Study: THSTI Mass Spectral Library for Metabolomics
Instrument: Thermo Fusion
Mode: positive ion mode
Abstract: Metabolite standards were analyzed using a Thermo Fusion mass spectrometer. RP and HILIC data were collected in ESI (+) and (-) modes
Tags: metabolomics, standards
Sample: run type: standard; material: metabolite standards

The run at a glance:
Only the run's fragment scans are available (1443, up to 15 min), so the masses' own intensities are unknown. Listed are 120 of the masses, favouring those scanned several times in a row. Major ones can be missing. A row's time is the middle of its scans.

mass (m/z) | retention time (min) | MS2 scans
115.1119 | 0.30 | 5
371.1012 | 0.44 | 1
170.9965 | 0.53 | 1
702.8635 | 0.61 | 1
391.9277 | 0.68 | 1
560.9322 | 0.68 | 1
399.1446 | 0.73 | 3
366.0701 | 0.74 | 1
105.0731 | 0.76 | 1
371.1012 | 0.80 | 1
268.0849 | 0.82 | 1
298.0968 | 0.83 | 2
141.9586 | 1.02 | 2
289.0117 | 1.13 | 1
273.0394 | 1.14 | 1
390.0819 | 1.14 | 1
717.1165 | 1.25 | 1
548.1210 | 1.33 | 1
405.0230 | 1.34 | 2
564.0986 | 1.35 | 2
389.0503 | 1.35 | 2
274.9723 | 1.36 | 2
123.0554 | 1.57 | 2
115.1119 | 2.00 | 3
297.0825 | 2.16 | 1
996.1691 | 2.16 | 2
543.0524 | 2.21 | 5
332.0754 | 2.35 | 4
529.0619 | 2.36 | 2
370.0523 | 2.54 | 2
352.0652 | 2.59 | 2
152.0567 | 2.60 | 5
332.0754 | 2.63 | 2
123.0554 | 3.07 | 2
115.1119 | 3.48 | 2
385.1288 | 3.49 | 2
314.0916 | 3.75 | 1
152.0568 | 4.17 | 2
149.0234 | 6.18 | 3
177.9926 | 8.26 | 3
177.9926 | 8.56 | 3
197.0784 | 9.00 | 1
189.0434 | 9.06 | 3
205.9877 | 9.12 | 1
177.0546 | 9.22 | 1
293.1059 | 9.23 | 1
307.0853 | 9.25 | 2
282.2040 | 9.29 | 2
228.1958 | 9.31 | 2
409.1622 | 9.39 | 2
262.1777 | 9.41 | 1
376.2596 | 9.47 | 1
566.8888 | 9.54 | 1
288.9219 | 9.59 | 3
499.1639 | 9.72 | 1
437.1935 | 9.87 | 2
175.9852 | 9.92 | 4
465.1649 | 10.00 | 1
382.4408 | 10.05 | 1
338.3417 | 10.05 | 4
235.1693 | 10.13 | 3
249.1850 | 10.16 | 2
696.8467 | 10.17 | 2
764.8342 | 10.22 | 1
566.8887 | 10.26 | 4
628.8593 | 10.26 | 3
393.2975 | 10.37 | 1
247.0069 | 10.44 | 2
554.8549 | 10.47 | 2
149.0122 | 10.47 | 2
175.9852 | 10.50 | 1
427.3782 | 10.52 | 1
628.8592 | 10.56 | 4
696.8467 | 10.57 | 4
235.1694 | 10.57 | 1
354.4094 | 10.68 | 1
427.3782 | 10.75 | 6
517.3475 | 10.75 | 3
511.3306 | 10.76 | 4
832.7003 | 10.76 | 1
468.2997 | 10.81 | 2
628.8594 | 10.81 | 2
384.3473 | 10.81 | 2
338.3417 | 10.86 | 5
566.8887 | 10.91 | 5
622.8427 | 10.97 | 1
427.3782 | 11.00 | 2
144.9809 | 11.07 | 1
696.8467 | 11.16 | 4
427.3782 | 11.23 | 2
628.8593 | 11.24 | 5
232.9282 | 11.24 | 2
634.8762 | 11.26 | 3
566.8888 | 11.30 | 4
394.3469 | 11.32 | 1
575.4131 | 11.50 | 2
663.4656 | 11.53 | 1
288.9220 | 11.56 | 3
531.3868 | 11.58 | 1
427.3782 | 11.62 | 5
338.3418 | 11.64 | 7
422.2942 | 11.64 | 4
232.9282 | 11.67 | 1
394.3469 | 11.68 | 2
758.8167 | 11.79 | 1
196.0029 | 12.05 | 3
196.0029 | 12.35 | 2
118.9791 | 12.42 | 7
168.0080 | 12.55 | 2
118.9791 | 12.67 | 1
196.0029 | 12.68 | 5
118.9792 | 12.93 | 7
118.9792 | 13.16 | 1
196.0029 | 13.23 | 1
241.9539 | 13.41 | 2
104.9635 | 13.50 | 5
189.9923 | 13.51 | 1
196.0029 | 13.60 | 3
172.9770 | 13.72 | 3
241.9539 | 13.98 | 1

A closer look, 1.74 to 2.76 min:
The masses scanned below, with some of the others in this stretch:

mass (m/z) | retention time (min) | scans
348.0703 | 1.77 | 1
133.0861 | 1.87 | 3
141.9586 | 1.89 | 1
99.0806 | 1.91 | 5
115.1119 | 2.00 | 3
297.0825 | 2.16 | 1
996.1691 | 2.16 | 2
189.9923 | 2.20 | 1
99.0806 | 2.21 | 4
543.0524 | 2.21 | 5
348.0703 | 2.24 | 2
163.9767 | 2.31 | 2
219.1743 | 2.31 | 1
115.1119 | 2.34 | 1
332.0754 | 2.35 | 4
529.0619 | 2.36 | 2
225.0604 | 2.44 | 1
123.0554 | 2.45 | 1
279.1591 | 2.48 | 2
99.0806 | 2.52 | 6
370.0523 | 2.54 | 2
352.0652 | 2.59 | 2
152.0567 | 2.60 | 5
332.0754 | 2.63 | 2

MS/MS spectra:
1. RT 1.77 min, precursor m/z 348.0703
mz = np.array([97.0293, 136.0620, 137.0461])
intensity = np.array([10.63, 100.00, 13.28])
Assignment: Likely adenosine 5'-monophosphate, Nc1ncnc2c1ncn2C1OC(COP(=O)(O)O)C(O)C1O or a close isomer (C10H14N5O7P, [M+H]+). Class: Purine nucleotides.
Chance of each structure for C10H14N5O7P [M+H]+: adenosine 5'-monophosphate, Nc1ncnc2c1ncn2C1OC(COP(=O)(O)O)C(O)C1O, p=40% | 3'-AMP, Nc1ncnc2c1ncn2C1OC(CO)C(OP(=O)(O)O)C1O, p=3% | other, p=57%
Assigned peaks: m/z 97.0293 C5H5O2+ | m/z 136.0620 C5H6N5+ | m/z 137.0461 C5H5N4O+

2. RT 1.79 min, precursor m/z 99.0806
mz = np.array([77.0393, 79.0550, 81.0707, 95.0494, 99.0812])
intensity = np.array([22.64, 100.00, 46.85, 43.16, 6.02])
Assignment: Ion C6H11O+, likely [M+H]+ of C6H10O; structure open.

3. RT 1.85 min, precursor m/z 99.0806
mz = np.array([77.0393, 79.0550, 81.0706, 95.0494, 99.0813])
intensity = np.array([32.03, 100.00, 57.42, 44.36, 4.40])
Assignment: Ion C6H11O+, likely [M+H]+ of C6H10O; structure open.

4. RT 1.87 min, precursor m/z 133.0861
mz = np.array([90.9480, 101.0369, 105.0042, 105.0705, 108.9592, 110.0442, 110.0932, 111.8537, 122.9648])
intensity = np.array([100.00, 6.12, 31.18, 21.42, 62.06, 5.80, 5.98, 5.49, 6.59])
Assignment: Ion C6H13O3+, likely [M+H]+ of C6H12O3; structure open. Some main peaks are unassigned, so the spectrum may be mixed.

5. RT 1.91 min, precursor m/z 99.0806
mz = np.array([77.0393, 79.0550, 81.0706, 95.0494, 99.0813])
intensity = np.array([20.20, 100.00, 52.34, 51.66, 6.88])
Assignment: Ion C6H11O+, likely [M+H]+ of C6H10O; structure open.

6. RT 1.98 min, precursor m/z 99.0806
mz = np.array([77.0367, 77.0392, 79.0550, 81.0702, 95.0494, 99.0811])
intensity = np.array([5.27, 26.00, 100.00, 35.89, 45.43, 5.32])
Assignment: Ion C6H11O+, likely [M+H]+ of C6H10O; structure open.

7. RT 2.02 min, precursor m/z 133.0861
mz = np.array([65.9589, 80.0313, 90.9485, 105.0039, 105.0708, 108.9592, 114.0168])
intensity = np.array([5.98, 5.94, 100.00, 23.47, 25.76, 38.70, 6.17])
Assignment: Ion C6H13O3+, likely [M+H]+ of C6H12O3; structure open. Some main peaks are unassigned, so the spectrum may be mixed.

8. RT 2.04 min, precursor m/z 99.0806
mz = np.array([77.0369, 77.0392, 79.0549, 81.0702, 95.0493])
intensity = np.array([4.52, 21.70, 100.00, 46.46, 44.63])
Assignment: Ion C6H11O+, likely [M+H]+ of C6H10O; structure open.

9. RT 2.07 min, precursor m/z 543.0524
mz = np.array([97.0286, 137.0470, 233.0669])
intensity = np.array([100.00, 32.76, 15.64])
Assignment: Ion formula probably C15H21N4O14P2+. This ion alone may not settle the call.
Assigned peaks: m/z 97.0286 C5H5O2+ | m/z 233.0669 C10H9N4O3+

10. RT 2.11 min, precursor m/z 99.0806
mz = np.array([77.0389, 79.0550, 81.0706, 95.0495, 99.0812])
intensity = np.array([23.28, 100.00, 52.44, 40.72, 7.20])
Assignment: Ion C6H11O+, likely [M+H]+ of C6H10O; structure open.

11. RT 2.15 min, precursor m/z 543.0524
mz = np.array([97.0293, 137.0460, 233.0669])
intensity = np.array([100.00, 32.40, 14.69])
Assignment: Ion formula probably C15H21N4O14P2+. This ion alone may not settle the call.
Assigned peaks: m/z 97.0293 C5H5O2+ | m/z 137.0460 C5H5N4O+ | m/z 233.0669 C10H9N4O3+

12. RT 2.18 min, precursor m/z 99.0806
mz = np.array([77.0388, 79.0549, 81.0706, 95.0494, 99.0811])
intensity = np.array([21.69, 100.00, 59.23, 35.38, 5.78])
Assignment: Ion C6H11O+, likely [M+H]+ of C6H10O; structure open.

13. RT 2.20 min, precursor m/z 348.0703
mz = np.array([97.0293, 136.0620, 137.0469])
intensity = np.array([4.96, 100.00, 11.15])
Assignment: [M+H]+ of C10H14N5O7P; best candidate, uncertain: adenosine 5'-monophosphate, Nc1ncnc2c1ncn2C1OC(COP(=O)(O)O)C(O)C1O. Class: Purine nucleotides.
Chance of each structure for C10H14N5O7P [M+H]+: adenosine 5'-monophosphate, Nc1ncnc2c1ncn2C1OC(COP(=O)(O)O)C(O)C1O, p=54% | 3'-AMP, Nc1ncnc2c1ncn2C1OC(CO)C(OP(=O)(O)O)C1O, p=3% | other, p=43%
Assigned peaks: m/z 97.0293 C5H5O2+ | m/z 136.0620 C5H6N5+

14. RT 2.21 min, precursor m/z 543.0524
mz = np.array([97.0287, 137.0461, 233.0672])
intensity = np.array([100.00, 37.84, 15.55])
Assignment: Ion formula probably C15H21N4O14P2+. This ion alone may not settle the call.
Assigned peaks: m/z 97.0287 C5H5O2+ | m/z 137.0461 C5H5N4O+ | m/z 233.0672 C10H9N4O3+

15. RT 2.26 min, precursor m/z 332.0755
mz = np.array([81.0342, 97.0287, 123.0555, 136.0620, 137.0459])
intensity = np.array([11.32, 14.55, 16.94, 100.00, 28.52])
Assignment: Likely Deoxyadenosine monophosphate, Nc1ncnc2c1ncn2C1CC(O)C(COP(=O)(O)O)O1 (C10H14N5O6P, [M+H]+).
Chance of each structure for C10H14N5O6P [M+H]+: Deoxyadenosine monophosphate, Nc1ncnc2c1ncn2C1CC(O)C(COP(=O)(O)O)O1, p=71% | other, p=29%
Assigned peaks: m/z 81.0342 C5H5O+ | m/z 97.0287 C5H5O2+ | m/z 123.0555 C6H7N2O+ | m/z 136.0620 C5H6N5+ protonated adenine | m/z 137.0459 C5H5N4O+

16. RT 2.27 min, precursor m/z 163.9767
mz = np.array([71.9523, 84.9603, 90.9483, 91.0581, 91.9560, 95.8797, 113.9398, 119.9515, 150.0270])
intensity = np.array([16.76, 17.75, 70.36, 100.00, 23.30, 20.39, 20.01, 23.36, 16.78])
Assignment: Likely inorganic or metal-containing ion.

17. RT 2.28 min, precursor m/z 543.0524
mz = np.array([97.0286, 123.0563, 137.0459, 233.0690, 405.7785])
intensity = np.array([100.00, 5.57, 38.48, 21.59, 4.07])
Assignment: By mass alone: 137.0459 C5H5N4O+, 97.0286 C5H5O2+. No confident formula. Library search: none.

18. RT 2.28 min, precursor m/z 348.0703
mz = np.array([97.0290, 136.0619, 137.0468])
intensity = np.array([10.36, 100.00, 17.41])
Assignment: [M+H]+ of C10H14N5O7P; best candidate, uncertain: adenosine 5'-monophosphate, Nc1ncnc2c1ncn2C1OC(COP(=O)(O)O)C(O)C1O. Class: Purine nucleotides.
Chance of each structure for C10H14N5O7P [M+H]+: adenosine 5'-monophosphate, Nc1ncnc2c1ncn2C1OC(COP(=O)(O)O)C(O)C1O, p=53% | 3'-AMP, Nc1ncnc2c1ncn2C1OC(CO)C(OP(=O)(O)O)C1O, p=3% | other, p=44%
Assigned peaks: m/z 97.0290 C5H5O2+ | m/z 136.0619 C5H6N5+

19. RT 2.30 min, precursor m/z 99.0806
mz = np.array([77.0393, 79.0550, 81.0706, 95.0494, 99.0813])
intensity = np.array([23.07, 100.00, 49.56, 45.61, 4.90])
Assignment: Ion C6H11O+, likely [M+H]+ of C6H10O; structure open.

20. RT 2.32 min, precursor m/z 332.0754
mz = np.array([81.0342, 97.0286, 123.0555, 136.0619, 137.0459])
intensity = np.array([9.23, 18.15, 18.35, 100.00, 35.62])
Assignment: [M+H]+ of C10H14N5O6P; a weak lead is Deoxyadenosine monophosphate, Nc1ncnc2c1ncn2C1CC(O)C(COP(=O)(O)O)O1 or something close to it.
Chance of each structure for C10H14N5O6P [M+H]+: Deoxyadenosine monophosphate, Nc1ncnc2c1ncn2C1CC(O)C(COP(=O)(O)O)O1, p=36% | Nc1ncnc2c1ncn2C1CC(OP(=O)(O)O)C(CO)O1, p=8% | oxetanocin A 4-(dihydrogen phosphate), Nc1ncnc2c1ncn2C1OC(COP(=O)(O)O)C1CO, p=8% | Nc1ncnc2c1ncn2C1OC(COP(O)O)C(O)C1O, p=5% | other, p=43%
Assigned peaks: m/z 81.0342 C5H5O+ | m/z 97.0286 C5H5O2+ | m/z 123.0555 C6H7N2O+ | m/z 136.0619 C5H6N5+ | m/z 137.0459 C5H5N4O+

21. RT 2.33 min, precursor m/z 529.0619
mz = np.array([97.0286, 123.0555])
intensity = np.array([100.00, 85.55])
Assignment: Formula candidates: C16H23N2O14P2+ 0.51. The first would be C16H22N2O14P2 as [M+H]+. If C16H23N2O14P2+: assigned product ions: 123.0555 C6H7N2O+, 97.0286 C5H5O2+. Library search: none.

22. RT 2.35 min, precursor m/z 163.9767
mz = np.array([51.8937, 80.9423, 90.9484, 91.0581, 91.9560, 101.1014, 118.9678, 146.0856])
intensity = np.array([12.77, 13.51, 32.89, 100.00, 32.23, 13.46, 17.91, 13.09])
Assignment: Likely inorganic or metal-containing ion.

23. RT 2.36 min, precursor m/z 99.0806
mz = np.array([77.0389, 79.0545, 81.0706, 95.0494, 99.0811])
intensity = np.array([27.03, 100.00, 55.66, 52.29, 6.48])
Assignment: Ion C6H11O+, likely [M+H]+ of C6H10O; structure open.

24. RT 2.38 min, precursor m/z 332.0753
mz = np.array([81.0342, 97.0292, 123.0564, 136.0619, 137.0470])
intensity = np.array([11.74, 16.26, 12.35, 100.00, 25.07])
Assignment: Likely Deoxyadenosine monophosphate, Nc1ncnc2c1ncn2C1CC(O)C(COP(=O)(O)O)O1 (C10H14N5O6P, [M+H]+).
Chance of each structure for C10H14N5O6P [M+H]+: Deoxyadenosine monophosphate, Nc1ncnc2c1ncn2C1CC(O)C(COP(=O)(O)O)O1, p=71% | other, p=29%
Assigned peaks: m/z 81.0342 C5H5O+ | m/z 97.0292 C5H5O2+ | m/z 136.0619 C5H6N5+ protonated adenine

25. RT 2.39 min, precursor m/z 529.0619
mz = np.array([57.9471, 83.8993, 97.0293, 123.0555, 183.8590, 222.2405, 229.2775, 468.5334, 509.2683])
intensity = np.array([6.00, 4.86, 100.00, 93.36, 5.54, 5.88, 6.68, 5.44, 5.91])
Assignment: By mass alone: 123.0555 C6H7N2O+. Formula candidates: C16H23N2O14P2+ 0.31. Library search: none.

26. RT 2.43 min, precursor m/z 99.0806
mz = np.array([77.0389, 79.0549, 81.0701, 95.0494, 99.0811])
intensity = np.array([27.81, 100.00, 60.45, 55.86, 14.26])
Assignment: Ion C6H11O+, likely [M+H]+ of C6H10O; structure open.

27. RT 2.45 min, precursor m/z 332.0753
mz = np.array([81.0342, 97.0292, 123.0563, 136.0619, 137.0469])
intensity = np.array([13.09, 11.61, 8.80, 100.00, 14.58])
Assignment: Likely Deoxyadenosine monophosphate, Nc1ncnc2c1ncn2C1CC(O)C(COP(=O)(O)O)O1 (C10H14N5O6P, [M+H]+).
Chance of each structure for C10H14N5O6P [M+H]+: Deoxyadenosine monophosphate, Nc1ncnc2c1ncn2C1CC(O)C(COP(=O)(O)O)O1, p=86% | other, p=14%
Assigned peaks: m/z 81.0342 C5H5O+ | m/z 97.0292 C5H5O2+ | m/z 136.0619 C5H6N5+ protonated adenine

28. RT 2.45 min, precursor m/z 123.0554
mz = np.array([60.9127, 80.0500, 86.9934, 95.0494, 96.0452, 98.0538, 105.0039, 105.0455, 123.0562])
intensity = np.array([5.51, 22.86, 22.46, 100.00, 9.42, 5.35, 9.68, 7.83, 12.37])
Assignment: Ion C6H7N2O+, likely [M+H]+ of C6H6N2O; structure open.

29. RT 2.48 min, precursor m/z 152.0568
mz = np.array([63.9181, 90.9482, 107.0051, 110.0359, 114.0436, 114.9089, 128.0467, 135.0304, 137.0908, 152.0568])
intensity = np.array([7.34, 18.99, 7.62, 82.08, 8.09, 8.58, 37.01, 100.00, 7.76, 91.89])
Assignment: The ion is C5H6N5O+. This scan alone may not settle the call.
Assigned peaks: m/z 110.0359 C4H4N3O+ | m/z 135.0304 C5H3N4O+ | m/z 152.0568 C5H6N5O+ (precursor)

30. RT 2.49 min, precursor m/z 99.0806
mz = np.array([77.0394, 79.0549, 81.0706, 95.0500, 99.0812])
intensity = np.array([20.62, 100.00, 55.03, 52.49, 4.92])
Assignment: Ion C6H11O+, likely [M+H]+ of C6H10O; structure open.

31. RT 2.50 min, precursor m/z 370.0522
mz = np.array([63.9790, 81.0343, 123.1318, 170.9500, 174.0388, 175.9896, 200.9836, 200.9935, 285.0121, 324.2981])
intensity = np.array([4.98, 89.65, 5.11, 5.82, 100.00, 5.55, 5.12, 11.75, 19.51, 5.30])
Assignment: Likely 2'-Deoxyguanosine 5'-monophosphate, Nc1nc(O)c2ncn(C3CC(O)C(COP(=O)(O)O)O3)c2n1 or a close isomer (C10H14N5O7P, [M+Na]+). Class: Organooxygen compounds.
Chance of each structure for C10H14N5O7P [M+Na]+: 2'-Deoxyguanosine 5'-monophosphate, Nc1nc(O)c2ncn(C3CC(O)C(COP(=O)(O)O)O3)c2n1, p=47% | 8-hydroxy-dAMP, Nc1ncnc2c1nc(O)n2C1CC(O)C(COP(=O)(O)O)O1, p=9% | Zidovudine monophosphate, Cc1cn(C2CC(N=[N+]=[N-])C(COP(=O)(O)O)O2)c(=O)nc1O, p=3% | Nc1nc2ncn(C3CC(O)C(COP(=O)(O)O)O3)c2c(=O)[nH]1, p=3% | other, p=38%
Assigned peaks: m/z 81.0343 C5H5O+ | m/z 285.0121 C7H9N3NaO6P+•

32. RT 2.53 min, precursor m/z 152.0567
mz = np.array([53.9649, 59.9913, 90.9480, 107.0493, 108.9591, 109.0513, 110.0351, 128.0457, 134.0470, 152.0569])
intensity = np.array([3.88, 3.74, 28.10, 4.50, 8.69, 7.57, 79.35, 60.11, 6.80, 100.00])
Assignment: The ion is C5H6N5O+.

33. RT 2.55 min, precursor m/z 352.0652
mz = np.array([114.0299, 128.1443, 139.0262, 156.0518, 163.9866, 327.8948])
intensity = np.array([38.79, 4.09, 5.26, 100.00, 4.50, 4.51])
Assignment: No confident formula. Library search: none.

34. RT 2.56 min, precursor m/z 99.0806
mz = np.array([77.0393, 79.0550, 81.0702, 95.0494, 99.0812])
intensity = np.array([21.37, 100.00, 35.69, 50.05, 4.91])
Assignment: Ion C6H11O+, likely [M+H]+ of C6H10O; structure open.

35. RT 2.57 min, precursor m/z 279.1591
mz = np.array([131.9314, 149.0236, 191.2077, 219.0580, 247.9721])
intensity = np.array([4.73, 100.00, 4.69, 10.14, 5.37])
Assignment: Ion C16H23O4+, likely [M+H]+ of C16H22O4; structure open. Class: Benzene and substituted derivatives.
Chance of each structure for C16H22O4 [M+H]+: Dibutyl phthalate, CCCCOC(=O)c1ccccc1C(=O)OCCCC, p=30% | Diisobutyl phthalate, CC(C)COC(=O)c1ccccc1C(=O)OCC(C)C, p=7% | Octyl hydrogen phthalate, CCCCCCCCOC(=O)c1ccccc1C(=O)O, p=5% | MEHP, CCCCC(CC)COC(=O)c1ccccc1C(=O)O, p=5% | other, p=53%
Assigned peaks: m/z 149.0236 C8H5O3+

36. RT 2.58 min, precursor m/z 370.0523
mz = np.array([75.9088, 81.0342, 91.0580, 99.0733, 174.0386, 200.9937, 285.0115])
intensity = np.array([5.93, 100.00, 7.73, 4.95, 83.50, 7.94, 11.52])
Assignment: Likely 2'-Deoxyguanosine 5'-monophosphate, Nc1nc(O)c2ncn(C3CC(O)C(COP(=O)(O)O)O3)c2n1 or a close isomer (C10H14N5O7P, [M+Na]+). Class: Organooxygen compounds.
Chance of each structure for C10H14N5O7P [M+Na]+: 2'-Deoxyguanosine 5'-monophosphate, Nc1nc(O)c2ncn(C3CC(O)C(COP(=O)(O)O)O3)c2n1, p=48% | 8-hydroxy-dAMP, Nc1ncnc2c1nc(O)n2C1CC(O)C(COP(=O)(O)O)O1, p=9% | Zidovudine monophosphate, Cc1cn(C2CC(N=[N+]=[N-])C(COP(=O)(O)O)O2)c(=O)nc1O, p=3% | Nc1nc2ncn(C3CC(O)C(COP(=O)(O)O)O3)c2c(=O)[nH]1, p=3% | other, p=37%
Assigned peaks: m/z 81.0342 C5H5O+ | m/z 174.0386 C5H5N5NaO+

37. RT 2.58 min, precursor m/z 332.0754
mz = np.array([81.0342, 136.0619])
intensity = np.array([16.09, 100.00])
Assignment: Likely Deoxyadenosine monophosphate, Nc1ncnc2c1ncn2C1CC(O)C(COP(=O)(O)O)O1 (C10H14N5O6P, [M+H]+).
Chance of each structure for C10H14N5O6P [M+H]+: Deoxyadenosine monophosphate, Nc1ncnc2c1ncn2C1CC(O)C(COP(=O)(O)O)O1, p=88% | other, p=12%
Assigned peaks: m/z 81.0342 C5H5O+ | m/z 136.0619 C5H6N5+ protonated adenine

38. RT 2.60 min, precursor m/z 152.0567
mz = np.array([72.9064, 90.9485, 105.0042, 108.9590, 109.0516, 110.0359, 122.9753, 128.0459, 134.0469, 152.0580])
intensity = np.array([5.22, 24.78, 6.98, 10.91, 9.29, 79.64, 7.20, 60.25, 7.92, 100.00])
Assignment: The ion is C5H6N5O+.

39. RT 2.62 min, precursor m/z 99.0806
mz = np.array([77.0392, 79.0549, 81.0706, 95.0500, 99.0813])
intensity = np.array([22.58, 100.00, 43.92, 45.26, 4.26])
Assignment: Ion C6H11O+, likely [M+H]+ of C6H10O; structure open.

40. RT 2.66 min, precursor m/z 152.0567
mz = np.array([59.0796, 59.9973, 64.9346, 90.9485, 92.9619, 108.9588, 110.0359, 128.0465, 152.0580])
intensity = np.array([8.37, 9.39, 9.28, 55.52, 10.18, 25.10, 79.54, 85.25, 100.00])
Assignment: The ion is C5H6N5O+. This scan alone may not settle the call.

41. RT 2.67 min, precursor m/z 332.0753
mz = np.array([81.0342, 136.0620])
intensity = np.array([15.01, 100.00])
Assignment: [M+H]+ of C10H14N5O6P; best candidate, uncertain: Deoxyadenosine monophosphate, Nc1ncnc2c1ncn2C1CC(O)C(COP(=O)(O)O)O1.
Chance of each structure for C10H14N5O6P [M+H]+: Deoxyadenosine monophosphate, Nc1ncnc2c1ncn2C1CC(O)C(COP(=O)(O)O)O1, p=61% | other, p=39%
Assigned peaks: m/z 81.0342 C5H5O+ | m/z 136.0620 C5H6N5+

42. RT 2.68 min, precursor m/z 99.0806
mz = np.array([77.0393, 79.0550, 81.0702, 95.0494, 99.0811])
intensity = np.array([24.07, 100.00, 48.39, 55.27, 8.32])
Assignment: Ion C6H11O+, likely [M+H]+ of C6H10O; structure open.

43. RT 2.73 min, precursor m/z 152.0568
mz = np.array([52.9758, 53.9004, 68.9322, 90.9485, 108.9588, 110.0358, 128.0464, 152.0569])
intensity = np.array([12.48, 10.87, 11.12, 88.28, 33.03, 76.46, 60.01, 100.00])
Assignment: The ion is C5H6N5O+. This scan alone may not settle the call. Some main peaks are unassigned, so the spectrum may be mixed.

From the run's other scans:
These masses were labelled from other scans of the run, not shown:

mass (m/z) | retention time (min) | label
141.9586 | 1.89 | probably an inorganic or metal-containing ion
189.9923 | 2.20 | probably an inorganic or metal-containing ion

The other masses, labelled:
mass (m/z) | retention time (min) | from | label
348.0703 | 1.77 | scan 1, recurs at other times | likely adenosine 5'-monophosphate or an isomer, C10H14N5O7P [M+H]+ (perhaps background, or a peak's tail)
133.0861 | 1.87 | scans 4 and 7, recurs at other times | probably C6H12O3 [M+H]+ (the spectrum may be mixed) (perhaps background, or a peak's tail)
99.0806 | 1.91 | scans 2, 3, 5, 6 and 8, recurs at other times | probably C6H10O [M+H]+ (perhaps background, or a peak's tail)
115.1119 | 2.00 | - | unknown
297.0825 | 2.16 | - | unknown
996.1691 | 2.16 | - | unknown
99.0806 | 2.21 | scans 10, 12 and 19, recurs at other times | probably C6H10O [M+H]+ (perhaps background, or a peak's tail)
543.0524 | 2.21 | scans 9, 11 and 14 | tentatively C15H21N4O14P2+
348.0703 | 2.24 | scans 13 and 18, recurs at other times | tentatively adenosine 5'-monophosphate, C10H14N5O7P [M+H]+ (perhaps background, or a peak's tail)
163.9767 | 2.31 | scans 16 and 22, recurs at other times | probably an inorganic or metal-containing ion (perhaps background, or a peak's tail)
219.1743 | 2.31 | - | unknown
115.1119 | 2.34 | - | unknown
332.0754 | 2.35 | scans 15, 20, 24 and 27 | likely Deoxyadenosine monophosphate, C10H14N5O6P [M+H]+
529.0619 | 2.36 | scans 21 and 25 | unknown
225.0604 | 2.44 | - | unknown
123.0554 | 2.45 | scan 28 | probably C6H6N2O [M+H]+
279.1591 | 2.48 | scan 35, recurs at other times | probably C16H22O4 [M+H]+ (perhaps background, or a peak's tail)
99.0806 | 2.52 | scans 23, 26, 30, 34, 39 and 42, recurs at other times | probably C6H10O [M+H]+ (perhaps background, or a peak's tail)
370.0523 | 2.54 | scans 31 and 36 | likely 2'-Deoxyguanosine 5'-monophosphate or an isomer, C10H14N5O7P [M+Na]+
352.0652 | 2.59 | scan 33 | unknown
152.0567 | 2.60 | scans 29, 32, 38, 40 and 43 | probably C5H6N5O+
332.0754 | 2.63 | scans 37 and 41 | likely Deoxyadenosine monophosphate, C10H14N5O6P [M+H]+